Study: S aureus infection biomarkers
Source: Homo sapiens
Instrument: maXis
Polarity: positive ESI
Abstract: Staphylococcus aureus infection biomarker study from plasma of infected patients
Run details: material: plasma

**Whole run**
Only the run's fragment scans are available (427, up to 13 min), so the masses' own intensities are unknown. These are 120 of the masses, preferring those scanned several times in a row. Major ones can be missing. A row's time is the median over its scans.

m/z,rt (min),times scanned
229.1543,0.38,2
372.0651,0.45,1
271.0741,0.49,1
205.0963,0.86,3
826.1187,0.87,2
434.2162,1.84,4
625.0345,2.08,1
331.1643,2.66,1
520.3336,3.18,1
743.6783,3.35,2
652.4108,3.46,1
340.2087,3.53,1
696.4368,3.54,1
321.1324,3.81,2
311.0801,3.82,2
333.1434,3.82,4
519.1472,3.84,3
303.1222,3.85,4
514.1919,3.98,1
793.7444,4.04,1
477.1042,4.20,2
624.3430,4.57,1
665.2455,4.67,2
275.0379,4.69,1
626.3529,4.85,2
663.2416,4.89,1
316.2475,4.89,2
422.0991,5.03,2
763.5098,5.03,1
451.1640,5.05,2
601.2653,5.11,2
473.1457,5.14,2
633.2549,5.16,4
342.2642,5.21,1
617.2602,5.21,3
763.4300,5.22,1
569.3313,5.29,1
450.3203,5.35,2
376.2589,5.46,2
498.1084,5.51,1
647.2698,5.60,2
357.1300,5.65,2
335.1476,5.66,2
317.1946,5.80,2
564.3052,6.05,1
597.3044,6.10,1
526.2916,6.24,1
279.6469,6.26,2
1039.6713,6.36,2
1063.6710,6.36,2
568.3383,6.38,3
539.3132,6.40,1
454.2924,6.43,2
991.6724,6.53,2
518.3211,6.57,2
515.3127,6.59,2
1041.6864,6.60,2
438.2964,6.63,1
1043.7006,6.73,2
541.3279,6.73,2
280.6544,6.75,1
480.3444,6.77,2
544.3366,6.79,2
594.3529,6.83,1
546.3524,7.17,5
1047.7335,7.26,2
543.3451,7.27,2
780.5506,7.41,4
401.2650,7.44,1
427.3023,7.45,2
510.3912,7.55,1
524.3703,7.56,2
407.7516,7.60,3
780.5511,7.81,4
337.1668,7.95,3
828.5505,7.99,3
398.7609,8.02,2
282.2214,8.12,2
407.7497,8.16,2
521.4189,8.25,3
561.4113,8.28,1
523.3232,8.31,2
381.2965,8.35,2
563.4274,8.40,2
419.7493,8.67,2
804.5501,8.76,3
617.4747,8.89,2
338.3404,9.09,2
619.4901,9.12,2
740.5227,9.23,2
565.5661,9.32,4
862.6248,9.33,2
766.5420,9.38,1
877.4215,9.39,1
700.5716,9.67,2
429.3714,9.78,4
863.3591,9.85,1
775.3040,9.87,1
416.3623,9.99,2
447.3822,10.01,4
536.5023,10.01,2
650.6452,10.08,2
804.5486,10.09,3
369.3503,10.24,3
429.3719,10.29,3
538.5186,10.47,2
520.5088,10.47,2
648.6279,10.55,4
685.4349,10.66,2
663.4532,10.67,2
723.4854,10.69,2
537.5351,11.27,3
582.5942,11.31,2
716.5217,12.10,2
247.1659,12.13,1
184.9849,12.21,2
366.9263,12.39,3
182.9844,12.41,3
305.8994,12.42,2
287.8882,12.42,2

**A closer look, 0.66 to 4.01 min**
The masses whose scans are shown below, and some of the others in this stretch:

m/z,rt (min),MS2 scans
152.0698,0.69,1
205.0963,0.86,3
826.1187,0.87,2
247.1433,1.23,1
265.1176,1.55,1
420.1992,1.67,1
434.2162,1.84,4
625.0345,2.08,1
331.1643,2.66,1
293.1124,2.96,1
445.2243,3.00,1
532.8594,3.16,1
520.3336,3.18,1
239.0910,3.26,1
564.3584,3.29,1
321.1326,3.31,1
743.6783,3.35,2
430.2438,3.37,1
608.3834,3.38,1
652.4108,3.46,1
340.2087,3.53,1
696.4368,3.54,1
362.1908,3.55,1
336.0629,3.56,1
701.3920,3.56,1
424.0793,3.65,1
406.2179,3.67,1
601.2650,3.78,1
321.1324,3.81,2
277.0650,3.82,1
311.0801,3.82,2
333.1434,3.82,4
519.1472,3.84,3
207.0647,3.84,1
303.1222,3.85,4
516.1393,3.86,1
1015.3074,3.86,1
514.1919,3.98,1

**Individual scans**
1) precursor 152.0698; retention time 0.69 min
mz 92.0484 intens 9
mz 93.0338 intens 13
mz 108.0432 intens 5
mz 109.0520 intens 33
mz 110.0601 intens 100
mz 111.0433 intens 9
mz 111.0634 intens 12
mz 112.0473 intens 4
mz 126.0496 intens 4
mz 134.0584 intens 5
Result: Acetaminophen, CC(=O)Nc1ccc(O)cc1; C8H9NO2, [M+H]+. No standard was run. Estimated probability 0.95.
Possible structures for C8H9NO2 [M+H]+ (probability): Acetaminophen, CC(=O)Nc1ccc(O)cc1 (0.95); other (0.05)
Peak formulas, by exact mass: m/z 92.0484 C6H6N+ (loss of C2H4O2); m/z 93.0338 C6H5O+ (loss of C2H5NO); m/z 108.0432 C6H6NO+ (loss of C2H4O); m/z 109.0520 C6H7NO+•; m/z 110.0601 C6H8NO+ (loss of C2H2O); m/z 111.0433 C6H7O2+ (loss of C2H3N)

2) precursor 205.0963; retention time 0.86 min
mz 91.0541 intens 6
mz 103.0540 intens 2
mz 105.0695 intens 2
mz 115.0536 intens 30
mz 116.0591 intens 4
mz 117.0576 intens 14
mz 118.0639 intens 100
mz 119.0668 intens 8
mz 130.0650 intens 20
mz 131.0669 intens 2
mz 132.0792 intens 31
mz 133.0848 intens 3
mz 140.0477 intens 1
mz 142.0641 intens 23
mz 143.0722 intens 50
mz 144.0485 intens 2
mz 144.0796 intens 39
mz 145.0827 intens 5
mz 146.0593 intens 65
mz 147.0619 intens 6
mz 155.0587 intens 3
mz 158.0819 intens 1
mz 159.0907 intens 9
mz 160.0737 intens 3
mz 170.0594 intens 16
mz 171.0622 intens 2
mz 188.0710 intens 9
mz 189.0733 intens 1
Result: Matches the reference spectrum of Tryptophan. Formula C11H12N2O2, ion [M+H]+, structure NC(Cc1c[nH]c2ccccc12)C(=O)O. Class: Organoheterocyclic compounds > Indoles and derivatives.
Peak formulas, by exact mass: m/z 91.0541 C7H7+ (loss of C4H6N2O2); m/z 115.0536 C9H7+ (loss of C2H6N2O2); m/z 117.0576 C8H7N+•; m/z 118.0639 C8H8N+ (loss of C3H5NO2); m/z 130.0650 C9H8N+ indolylmethyl (quinolinium); m/z 132.0792 C9H10N+ (loss of C2H3NO2); m/z 142.0641 C10H8N+ (loss of CH5NO2); m/z 143.0722 C10H9N+•; m/z 144.0796 C10H10N+ (loss of CH3NO2); m/z 146.0593 C9H8NO+ (loss of C2H5NO); m/z 159.0907 C10H11N2+ tryptophan immonium; m/z 170.0594 C11H8NO+ (loss of H2O + NH3); m/z 188.0710 C11H10NO2+ (loss of NH3)

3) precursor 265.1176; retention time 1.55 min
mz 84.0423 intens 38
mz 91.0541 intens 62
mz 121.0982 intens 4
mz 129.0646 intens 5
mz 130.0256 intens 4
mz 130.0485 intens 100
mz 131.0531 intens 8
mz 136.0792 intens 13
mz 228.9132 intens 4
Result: [M+H]+, C13H16N2O4, NC(=O)CCC(NC(=O)Cc1ccccc1)C(=O)O, Phenylacetylglutamine [level 2]. Class: Organic acids and derivatives > Carboxylic acids and derivatives.
Peak formulas, by exact mass: m/z 91.0541 C7H7+ benzyl/tropylium; m/z 129.0646 C5H9N2O2+ (loss of C8H8O2); m/z 130.0485 C5H8NO3+ (loss of C8H9NO)

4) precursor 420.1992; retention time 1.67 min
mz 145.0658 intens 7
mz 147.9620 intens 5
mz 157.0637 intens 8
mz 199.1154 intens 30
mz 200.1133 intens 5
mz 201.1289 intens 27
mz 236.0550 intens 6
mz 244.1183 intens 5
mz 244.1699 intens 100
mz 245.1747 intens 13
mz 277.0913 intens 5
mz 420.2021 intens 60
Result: [M+H]+ of C22H29NO7; a weak lead is O=C(O)C1OC(Oc2ccc3c(c2)C24CCCCC2C(C3)NCC4)C(O)C(O)C1O or something close to it. Estimated probability 0.66. Likely class: Morphinans.
Peak formulas, by exact mass: m/z 157.0637 C11H9O+; m/z 236.0550 C11H10NO5+ (loss of C11H20O2); m/z 244.1183 C11H18NO5+ (loss of C11H12O2); m/z 244.1699 C16H22NO+ (loss of C6H8O6); m/z 420.2021 C22H30NO7+ precursor

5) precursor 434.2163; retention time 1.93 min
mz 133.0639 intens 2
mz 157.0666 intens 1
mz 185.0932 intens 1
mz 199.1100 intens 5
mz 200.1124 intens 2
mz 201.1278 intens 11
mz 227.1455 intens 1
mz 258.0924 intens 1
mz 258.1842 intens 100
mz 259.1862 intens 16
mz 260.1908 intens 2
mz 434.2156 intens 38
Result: [M+H]+ of C23H31NO7; a weak lead is dextrorphan O-glucuronide, CN1CCC23CCCCC2C1Cc1ccc(OC2OC(C(=O)O)C(O)C(O)C2O)cc13 or something close to it. Estimated probability 0.68. Likely class: Morphinans.
Peak formulas, by exact mass: m/z 199.1100 C14H15O+; m/z 201.1278 C14H17O+; m/z 258.1842 C17H24NO+ (loss of C6H8O6); m/z 434.2156 C23H32NO7+ precursor

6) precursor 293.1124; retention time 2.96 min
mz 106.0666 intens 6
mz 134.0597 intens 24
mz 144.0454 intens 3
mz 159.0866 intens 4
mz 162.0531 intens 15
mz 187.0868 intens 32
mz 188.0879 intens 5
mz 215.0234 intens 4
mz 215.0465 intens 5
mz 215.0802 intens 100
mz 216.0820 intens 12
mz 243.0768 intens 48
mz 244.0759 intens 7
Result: Ion C14H17N2O5+, likely [M+H]+ of C14H16N2O5; structure open. Estimated probability 0.88.
Peak formulas, by exact mass: m/z 134.0597 C8H8NO+ (loss of C6H9NO4); m/z 187.0868 C11H11N2O+ (loss of C3H6O4); m/z 215.0802 C12H11N2O2+ (loss of C2H6O3); m/z 243.0768 C13H11N2O3+

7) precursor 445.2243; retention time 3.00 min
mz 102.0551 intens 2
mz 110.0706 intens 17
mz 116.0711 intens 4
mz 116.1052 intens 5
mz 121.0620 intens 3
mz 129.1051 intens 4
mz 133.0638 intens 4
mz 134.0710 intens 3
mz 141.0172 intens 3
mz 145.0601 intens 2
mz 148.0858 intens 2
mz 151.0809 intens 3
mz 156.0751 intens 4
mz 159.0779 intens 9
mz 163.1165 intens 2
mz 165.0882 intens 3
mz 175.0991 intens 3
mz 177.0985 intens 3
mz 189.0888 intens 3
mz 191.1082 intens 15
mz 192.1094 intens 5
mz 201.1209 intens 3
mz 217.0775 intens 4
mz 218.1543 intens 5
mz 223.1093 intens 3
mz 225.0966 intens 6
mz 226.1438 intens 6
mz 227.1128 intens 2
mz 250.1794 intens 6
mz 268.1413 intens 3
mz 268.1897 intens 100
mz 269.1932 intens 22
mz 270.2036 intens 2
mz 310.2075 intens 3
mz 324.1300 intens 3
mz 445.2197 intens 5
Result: Best ion formula, uncertain: C21H34NO9+. The selected precursor is its M+1 isotope peak. Estimated probability 0.65.

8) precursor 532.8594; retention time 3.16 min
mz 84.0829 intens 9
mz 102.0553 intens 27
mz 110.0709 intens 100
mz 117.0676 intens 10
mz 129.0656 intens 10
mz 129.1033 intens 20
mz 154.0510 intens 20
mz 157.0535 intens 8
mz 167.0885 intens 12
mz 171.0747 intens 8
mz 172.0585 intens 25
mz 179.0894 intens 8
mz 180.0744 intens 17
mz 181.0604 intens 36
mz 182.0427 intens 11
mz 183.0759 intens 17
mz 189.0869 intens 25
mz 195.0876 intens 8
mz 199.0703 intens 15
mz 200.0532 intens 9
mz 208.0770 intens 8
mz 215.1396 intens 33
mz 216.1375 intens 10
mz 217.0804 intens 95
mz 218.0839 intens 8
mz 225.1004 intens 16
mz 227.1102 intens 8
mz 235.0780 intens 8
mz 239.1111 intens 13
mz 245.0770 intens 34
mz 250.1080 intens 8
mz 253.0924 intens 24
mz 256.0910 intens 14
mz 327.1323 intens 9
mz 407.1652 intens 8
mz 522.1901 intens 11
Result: By mass alone: 102.0553 C4H8NO2+.

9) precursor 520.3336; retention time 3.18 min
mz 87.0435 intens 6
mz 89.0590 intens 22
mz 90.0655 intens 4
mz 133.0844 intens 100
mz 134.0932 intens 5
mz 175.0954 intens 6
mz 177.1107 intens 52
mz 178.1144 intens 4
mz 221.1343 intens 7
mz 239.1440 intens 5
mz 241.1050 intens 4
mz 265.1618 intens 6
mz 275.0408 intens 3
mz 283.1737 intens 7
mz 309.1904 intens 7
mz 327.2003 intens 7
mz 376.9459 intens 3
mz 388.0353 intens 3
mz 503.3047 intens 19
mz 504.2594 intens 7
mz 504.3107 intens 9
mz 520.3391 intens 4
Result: C22H46O12, [M+NH4]+: undecaethylene glycol or an isomer (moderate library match). OCCOCCOCCOCCOCCOCCOCCOCCOCCOCCOCCO. Class: Organic oxygen compounds > Organooxygen compounds.
Peak formulas, by exact mass: m/z 87.0435 C4H7O2+; m/z 89.0590 C4H9O2+; m/z 133.0844 C6H13O3+; m/z 175.0954 C8H15O4+; m/z 177.1107 C8H17O4+; m/z 503.3047 C22H47O12+ (loss of NH3)

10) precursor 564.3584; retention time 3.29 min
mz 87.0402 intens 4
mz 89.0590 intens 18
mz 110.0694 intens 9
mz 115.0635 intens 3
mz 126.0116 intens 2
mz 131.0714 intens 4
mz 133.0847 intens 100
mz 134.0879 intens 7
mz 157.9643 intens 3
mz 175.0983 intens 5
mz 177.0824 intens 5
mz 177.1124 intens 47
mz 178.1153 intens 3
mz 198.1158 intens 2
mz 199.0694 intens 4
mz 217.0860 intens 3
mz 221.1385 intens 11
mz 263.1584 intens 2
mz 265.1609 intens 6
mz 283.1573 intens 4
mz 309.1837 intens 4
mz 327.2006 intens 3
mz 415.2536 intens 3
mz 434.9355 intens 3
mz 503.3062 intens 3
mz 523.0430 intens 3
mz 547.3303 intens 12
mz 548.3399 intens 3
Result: Tentative: dodecaethylene glycol (C24H50O13, [M+NH4]+), OCCOCCOCCOCCOCCOCCOCCOCCOCCOCCOCCOCCO, or a close isomer. (Organic oxygen compounds > Organooxygen compounds).
Peak formulas, by exact mass: m/z 89.0590 C4H9O2+; m/z 133.0847 C6H13O3+; m/z 177.1124 C8H17O4+; m/z 221.1385 C10H21O5+; m/z 503.3062 C22H47O12+ (loss of C2H7NO); m/z 547.3303 C24H51O13+ (loss of NH3)

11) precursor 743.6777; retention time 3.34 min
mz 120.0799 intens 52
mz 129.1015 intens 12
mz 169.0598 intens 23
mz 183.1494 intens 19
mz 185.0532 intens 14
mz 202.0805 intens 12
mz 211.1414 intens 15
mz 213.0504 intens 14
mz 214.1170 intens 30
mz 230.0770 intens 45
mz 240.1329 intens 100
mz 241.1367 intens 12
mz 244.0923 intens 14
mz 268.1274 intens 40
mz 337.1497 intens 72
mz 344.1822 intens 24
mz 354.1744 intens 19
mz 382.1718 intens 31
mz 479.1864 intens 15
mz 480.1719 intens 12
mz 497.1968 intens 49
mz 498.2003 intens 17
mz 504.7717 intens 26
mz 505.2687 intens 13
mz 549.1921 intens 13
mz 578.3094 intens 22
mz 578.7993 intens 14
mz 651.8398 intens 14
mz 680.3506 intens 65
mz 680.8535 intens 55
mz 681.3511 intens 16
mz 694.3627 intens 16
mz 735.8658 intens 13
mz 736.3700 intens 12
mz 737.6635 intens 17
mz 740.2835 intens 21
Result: By mass alone: 169.0598 C7H9N2O3+, 120.0799 C8H10N+.

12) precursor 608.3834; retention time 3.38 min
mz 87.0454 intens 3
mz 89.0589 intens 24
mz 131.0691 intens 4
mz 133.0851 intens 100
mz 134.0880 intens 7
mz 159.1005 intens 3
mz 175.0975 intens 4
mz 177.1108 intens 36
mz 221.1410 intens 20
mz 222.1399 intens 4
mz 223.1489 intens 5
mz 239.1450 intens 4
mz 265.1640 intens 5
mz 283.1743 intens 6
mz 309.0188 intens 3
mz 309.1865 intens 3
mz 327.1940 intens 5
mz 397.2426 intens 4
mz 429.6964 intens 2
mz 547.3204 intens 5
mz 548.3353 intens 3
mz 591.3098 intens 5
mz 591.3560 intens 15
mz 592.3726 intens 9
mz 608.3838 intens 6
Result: Tentative: HO-PEG13-OH (C26H54O14, [M+NH4]+), C(COCCOCCOCCO)OCCOCCOCCOCCOCCOCCOCCOCCOCCO, or a close isomer.
Peak formulas, by exact mass: m/z 89.0589 C4H9O2+; m/z 133.0851 C6H13O3+; m/z 177.1108 C8H17O4+; m/z 221.1410 C13H19NO2+•; m/z 265.1640 C12H25O6+; m/z 608.3838 C26H58NO14+ precursor

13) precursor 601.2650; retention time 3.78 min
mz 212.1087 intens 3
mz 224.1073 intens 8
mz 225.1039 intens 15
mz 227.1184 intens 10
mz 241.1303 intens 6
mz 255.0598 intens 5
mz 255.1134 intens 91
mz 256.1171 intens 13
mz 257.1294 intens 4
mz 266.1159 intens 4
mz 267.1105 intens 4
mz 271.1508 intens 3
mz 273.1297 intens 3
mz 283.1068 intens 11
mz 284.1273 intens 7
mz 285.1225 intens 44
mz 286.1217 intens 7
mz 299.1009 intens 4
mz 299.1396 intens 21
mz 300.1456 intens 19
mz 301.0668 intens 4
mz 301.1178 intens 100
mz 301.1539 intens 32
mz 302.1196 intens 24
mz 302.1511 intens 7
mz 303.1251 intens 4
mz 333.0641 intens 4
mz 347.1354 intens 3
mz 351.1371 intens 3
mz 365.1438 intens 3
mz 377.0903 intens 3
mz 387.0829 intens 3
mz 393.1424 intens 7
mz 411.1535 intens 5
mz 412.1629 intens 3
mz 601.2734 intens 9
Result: Ion C33H37N4O7+, likely [M+H]+ of C33H36N4O7; structure open. Estimated probability 0.96. Likely class: Tetrapyrroles and derivatives.
Peak formulas, by exact mass: m/z 224.1073 C15H14NO+; m/z 227.1184 C14H15N2O+; m/z 255.0598 C10H11N2O6+; m/z 255.1134 C15H15N2O2+; m/z 266.1159 C17H16NO2+; m/z 267.1105 C16H15N2O2+; m/z 283.1068 C16H15N2O3+; m/z 284.1273 C17H18NO3+; m/z 285.1225 C16H17N2O3+; m/z 286.1217 C20H16NO+; m/z 299.1009 C16H15N2O4+; m/z 299.1396 C17H19N2O3+; m/z 300.1456 C17H20N2O3+•; m/z 301.1178 C16H17N2O4+; m/z 301.1539 C17H21N2O3+; m/z 393.1424 C22H21N2O5+; m/z 411.1535 C22H23N2O6+ (loss of C11H14N2O)

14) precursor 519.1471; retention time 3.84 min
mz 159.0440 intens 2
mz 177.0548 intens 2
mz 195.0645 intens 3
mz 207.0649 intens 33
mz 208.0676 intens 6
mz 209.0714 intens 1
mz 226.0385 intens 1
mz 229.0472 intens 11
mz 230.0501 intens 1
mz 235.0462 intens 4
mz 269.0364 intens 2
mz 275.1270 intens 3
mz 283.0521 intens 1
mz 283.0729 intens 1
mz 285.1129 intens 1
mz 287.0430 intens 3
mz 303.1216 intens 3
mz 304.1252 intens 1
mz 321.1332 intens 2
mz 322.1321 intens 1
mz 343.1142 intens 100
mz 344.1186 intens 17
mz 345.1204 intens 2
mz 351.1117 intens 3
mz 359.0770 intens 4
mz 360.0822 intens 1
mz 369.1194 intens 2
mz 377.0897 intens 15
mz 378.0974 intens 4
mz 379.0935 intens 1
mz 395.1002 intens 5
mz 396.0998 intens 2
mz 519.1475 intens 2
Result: Likely mycophenolic acid acyl glucuronide, COc1c(C)c2c(c(O)c1CC=C(C)CCC(=O)OC1OC(C(=O)O)C(O)C(O)C1O)C(=O)OC2 or a close isomer (C23H28O12, [M+Na]+). Estimated probability 0.73. Likely class: Organooxygen compounds.
Peak formulas, by exact mass: m/z 207.0649 C11H11O4+; m/z 343.1142 C17H20NaO6+ (loss of C6H8O6); m/z 519.1475 C23H28NaO12+ precursor

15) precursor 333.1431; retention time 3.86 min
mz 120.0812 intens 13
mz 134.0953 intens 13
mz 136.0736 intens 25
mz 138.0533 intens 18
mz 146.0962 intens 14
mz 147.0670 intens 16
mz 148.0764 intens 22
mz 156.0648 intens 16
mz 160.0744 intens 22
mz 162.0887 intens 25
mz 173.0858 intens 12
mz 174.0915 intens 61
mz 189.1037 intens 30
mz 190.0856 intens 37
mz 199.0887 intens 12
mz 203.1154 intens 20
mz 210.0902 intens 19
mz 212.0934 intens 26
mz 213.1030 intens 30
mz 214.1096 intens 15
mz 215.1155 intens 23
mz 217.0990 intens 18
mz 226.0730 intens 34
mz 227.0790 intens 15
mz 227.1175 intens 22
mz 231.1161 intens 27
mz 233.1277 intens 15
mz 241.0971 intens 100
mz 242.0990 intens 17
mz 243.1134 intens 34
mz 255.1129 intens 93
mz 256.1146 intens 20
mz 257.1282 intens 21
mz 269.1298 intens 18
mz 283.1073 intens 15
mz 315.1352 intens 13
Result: Best ion formula, uncertain: C17H21N2O5+. Estimated probability 0.69.
Peak formulas, by exact mass: m/z 120.0812 C8H10N+; m/z 134.0953 C9H12N+ (loss of C8H9NO5); m/z 146.0962 C10H12N+ (loss of C7H9NO5); m/z 147.0670 C9H9NO+•; m/z 156.0648 C7H10NO3+ (loss of C10H11NO2); m/z 160.0744 C10H10NO+ (loss of C7H11NO4); m/z 174.0915 C11H12NO+ (loss of C6H9NO4); m/z 190.0856 C11H12NO2+ (loss of C6H9NO3); m/z 210.0902 C14H12NO+ (loss of C3H9NO4); m/z 212.0934 C13H12N2O+•; m/z 214.1096 C13H14N2O+•; m/z 226.0730 C13H10N2O2+•; m/z 227.1175 C14H15N2O+ (loss of C3H6O4); m/z 233.1277 C13H17N2O2+ (loss of C4H4O3); m/z 241.0971 C14H13N2O2+ (loss of C3H8O3); m/z 243.1134 C14H15N2O2+ (loss of C3H6O3); m/z 255.1129 C15H15N2O2+ (loss of C2H6O3); m/z 257.1282 C15H17N2O2+ (loss of C2H4O3); m/z 283.1073 C16H15N2O3+

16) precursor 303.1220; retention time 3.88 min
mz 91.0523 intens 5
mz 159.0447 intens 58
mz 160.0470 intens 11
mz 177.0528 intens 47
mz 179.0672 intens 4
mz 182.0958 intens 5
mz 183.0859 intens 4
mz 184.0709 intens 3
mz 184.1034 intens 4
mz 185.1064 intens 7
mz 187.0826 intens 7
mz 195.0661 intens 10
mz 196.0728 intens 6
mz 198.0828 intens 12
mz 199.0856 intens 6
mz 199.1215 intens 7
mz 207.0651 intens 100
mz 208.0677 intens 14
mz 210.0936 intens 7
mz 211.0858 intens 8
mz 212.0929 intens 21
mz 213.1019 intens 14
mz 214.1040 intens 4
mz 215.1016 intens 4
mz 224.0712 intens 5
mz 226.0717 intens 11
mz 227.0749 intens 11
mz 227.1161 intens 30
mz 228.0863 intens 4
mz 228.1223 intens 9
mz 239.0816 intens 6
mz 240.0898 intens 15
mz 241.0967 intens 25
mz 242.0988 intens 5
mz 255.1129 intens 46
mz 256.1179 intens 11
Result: Composition C17H19O5+; not identified further. Some main peaks are unassigned, so the spectrum may be mixed.

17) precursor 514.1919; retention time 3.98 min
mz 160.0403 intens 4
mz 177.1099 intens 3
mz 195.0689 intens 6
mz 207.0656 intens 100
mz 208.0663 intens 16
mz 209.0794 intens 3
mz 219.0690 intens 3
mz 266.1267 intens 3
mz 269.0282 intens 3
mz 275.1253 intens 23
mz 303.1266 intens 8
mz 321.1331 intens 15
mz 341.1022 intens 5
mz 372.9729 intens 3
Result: [M+NH4]+ of C23H28O12; a weak lead is mycophenolic acid acyl glucuronide, COc1c(C)c2c(c(O)c1CC=C(C)CCC(=O)OC1OC(C(=O)O)C(O)C(O)C1O)C(=O)OC2 or something close to it. Estimated probability 0.68. Likely class: Organooxygen compounds.
Peak formulas, by exact mass: m/z 207.0656 C11H11O4+; m/z 275.1253 C16H19O4+; m/z 303.1266 C10H23O10+; m/z 321.1331 C17H21O6+ (loss of C6H11NO6)

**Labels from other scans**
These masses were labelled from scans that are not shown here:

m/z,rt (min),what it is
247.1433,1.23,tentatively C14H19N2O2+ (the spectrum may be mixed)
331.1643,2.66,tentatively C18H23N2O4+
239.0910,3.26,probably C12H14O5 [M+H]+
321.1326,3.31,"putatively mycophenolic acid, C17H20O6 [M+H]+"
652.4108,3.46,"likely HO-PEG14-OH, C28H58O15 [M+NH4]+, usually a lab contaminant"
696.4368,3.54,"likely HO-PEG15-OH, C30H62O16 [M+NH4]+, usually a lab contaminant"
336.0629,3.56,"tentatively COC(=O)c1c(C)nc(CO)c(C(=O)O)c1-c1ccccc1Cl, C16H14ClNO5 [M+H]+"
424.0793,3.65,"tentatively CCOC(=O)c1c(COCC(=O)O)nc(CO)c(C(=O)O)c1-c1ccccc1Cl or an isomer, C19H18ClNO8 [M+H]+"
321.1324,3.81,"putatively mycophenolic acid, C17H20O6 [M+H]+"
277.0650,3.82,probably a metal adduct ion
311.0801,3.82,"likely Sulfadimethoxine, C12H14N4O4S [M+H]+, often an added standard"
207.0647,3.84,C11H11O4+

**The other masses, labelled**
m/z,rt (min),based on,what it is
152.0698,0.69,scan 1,"Acetaminophen, C8H9NO2 [M+H]+"
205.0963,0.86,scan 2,"putatively Tryptophan, C11H12N2O2 [M+H]+"
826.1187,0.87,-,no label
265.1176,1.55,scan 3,"putatively Phenylacetylglutamine, C13H16N2O4 [M+H]+"
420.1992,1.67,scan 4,"tentatively O=C(O)C1OC(Oc2ccc3c(c2)C24CCCCC2C(C3)NCC4)C(O)C(O)C1O or an isomer, C22H29NO7 [M+H]+"
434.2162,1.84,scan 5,"tentatively dextrorphan O-glucuronide or an isomer, C23H31NO7 [M+H]+"
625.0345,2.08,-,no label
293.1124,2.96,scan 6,probably C14H16N2O5 [M+H]+
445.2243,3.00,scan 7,perhaps an isotope peak of C21H34NO9+
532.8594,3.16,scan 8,no label
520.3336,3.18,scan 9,"tentatively undecaethylene glycol or an isomer, C22H46O12 [M+NH4]+, usually a lab contaminant"
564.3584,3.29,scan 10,"tentatively dodecaethylene glycol or an isomer, C24H50O13 [M+NH4]+, usually a lab contaminant"
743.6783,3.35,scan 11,no label
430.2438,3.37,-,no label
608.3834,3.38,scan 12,"tentatively HO-PEG13-OH or an isomer, C26H54O14 [M+NH4]+, usually a lab contaminant"
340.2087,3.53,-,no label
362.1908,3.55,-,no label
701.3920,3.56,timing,"probably [M+Na]+ of the molecule that gives 696.4368 (likely HO-PEG15-OH), usually a lab contaminant"
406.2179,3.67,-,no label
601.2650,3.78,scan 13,probably C33H36N4O7 [M+H]+
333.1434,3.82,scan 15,tentatively C17H21N2O5+
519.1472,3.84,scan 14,"likely mycophenolic acid acyl glucuronide or an isomer, C23H28O12 [M+Na]+"
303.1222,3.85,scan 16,probably C17H19O5+ (the spectrum may be mixed)
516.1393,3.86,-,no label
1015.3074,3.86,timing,probably [2M+Na]+ of the molecule that gives 519.1472 (likely mycophenolic acid acyl glucuronide or an isomer)
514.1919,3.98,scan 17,"tentatively mycophenolic acid acyl glucuronide or an isomer, C23H28O12 [M+NH4]+"

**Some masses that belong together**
- At 3.54 min, 2 masses probably come from one molecule, likely HO-PEG15-OH (C30H62O16), usually a lab contaminant: 696.4368 [M+NH4]+ and 701.3920 [M+Na]+.
- At 3.84 min, 2 masses probably come from one molecule, likely mycophenolic acid acyl glucuronide or an isomer (C23H28O12): 519.1472 [M+Na]+ and 1015.3074 [2M+Na]+.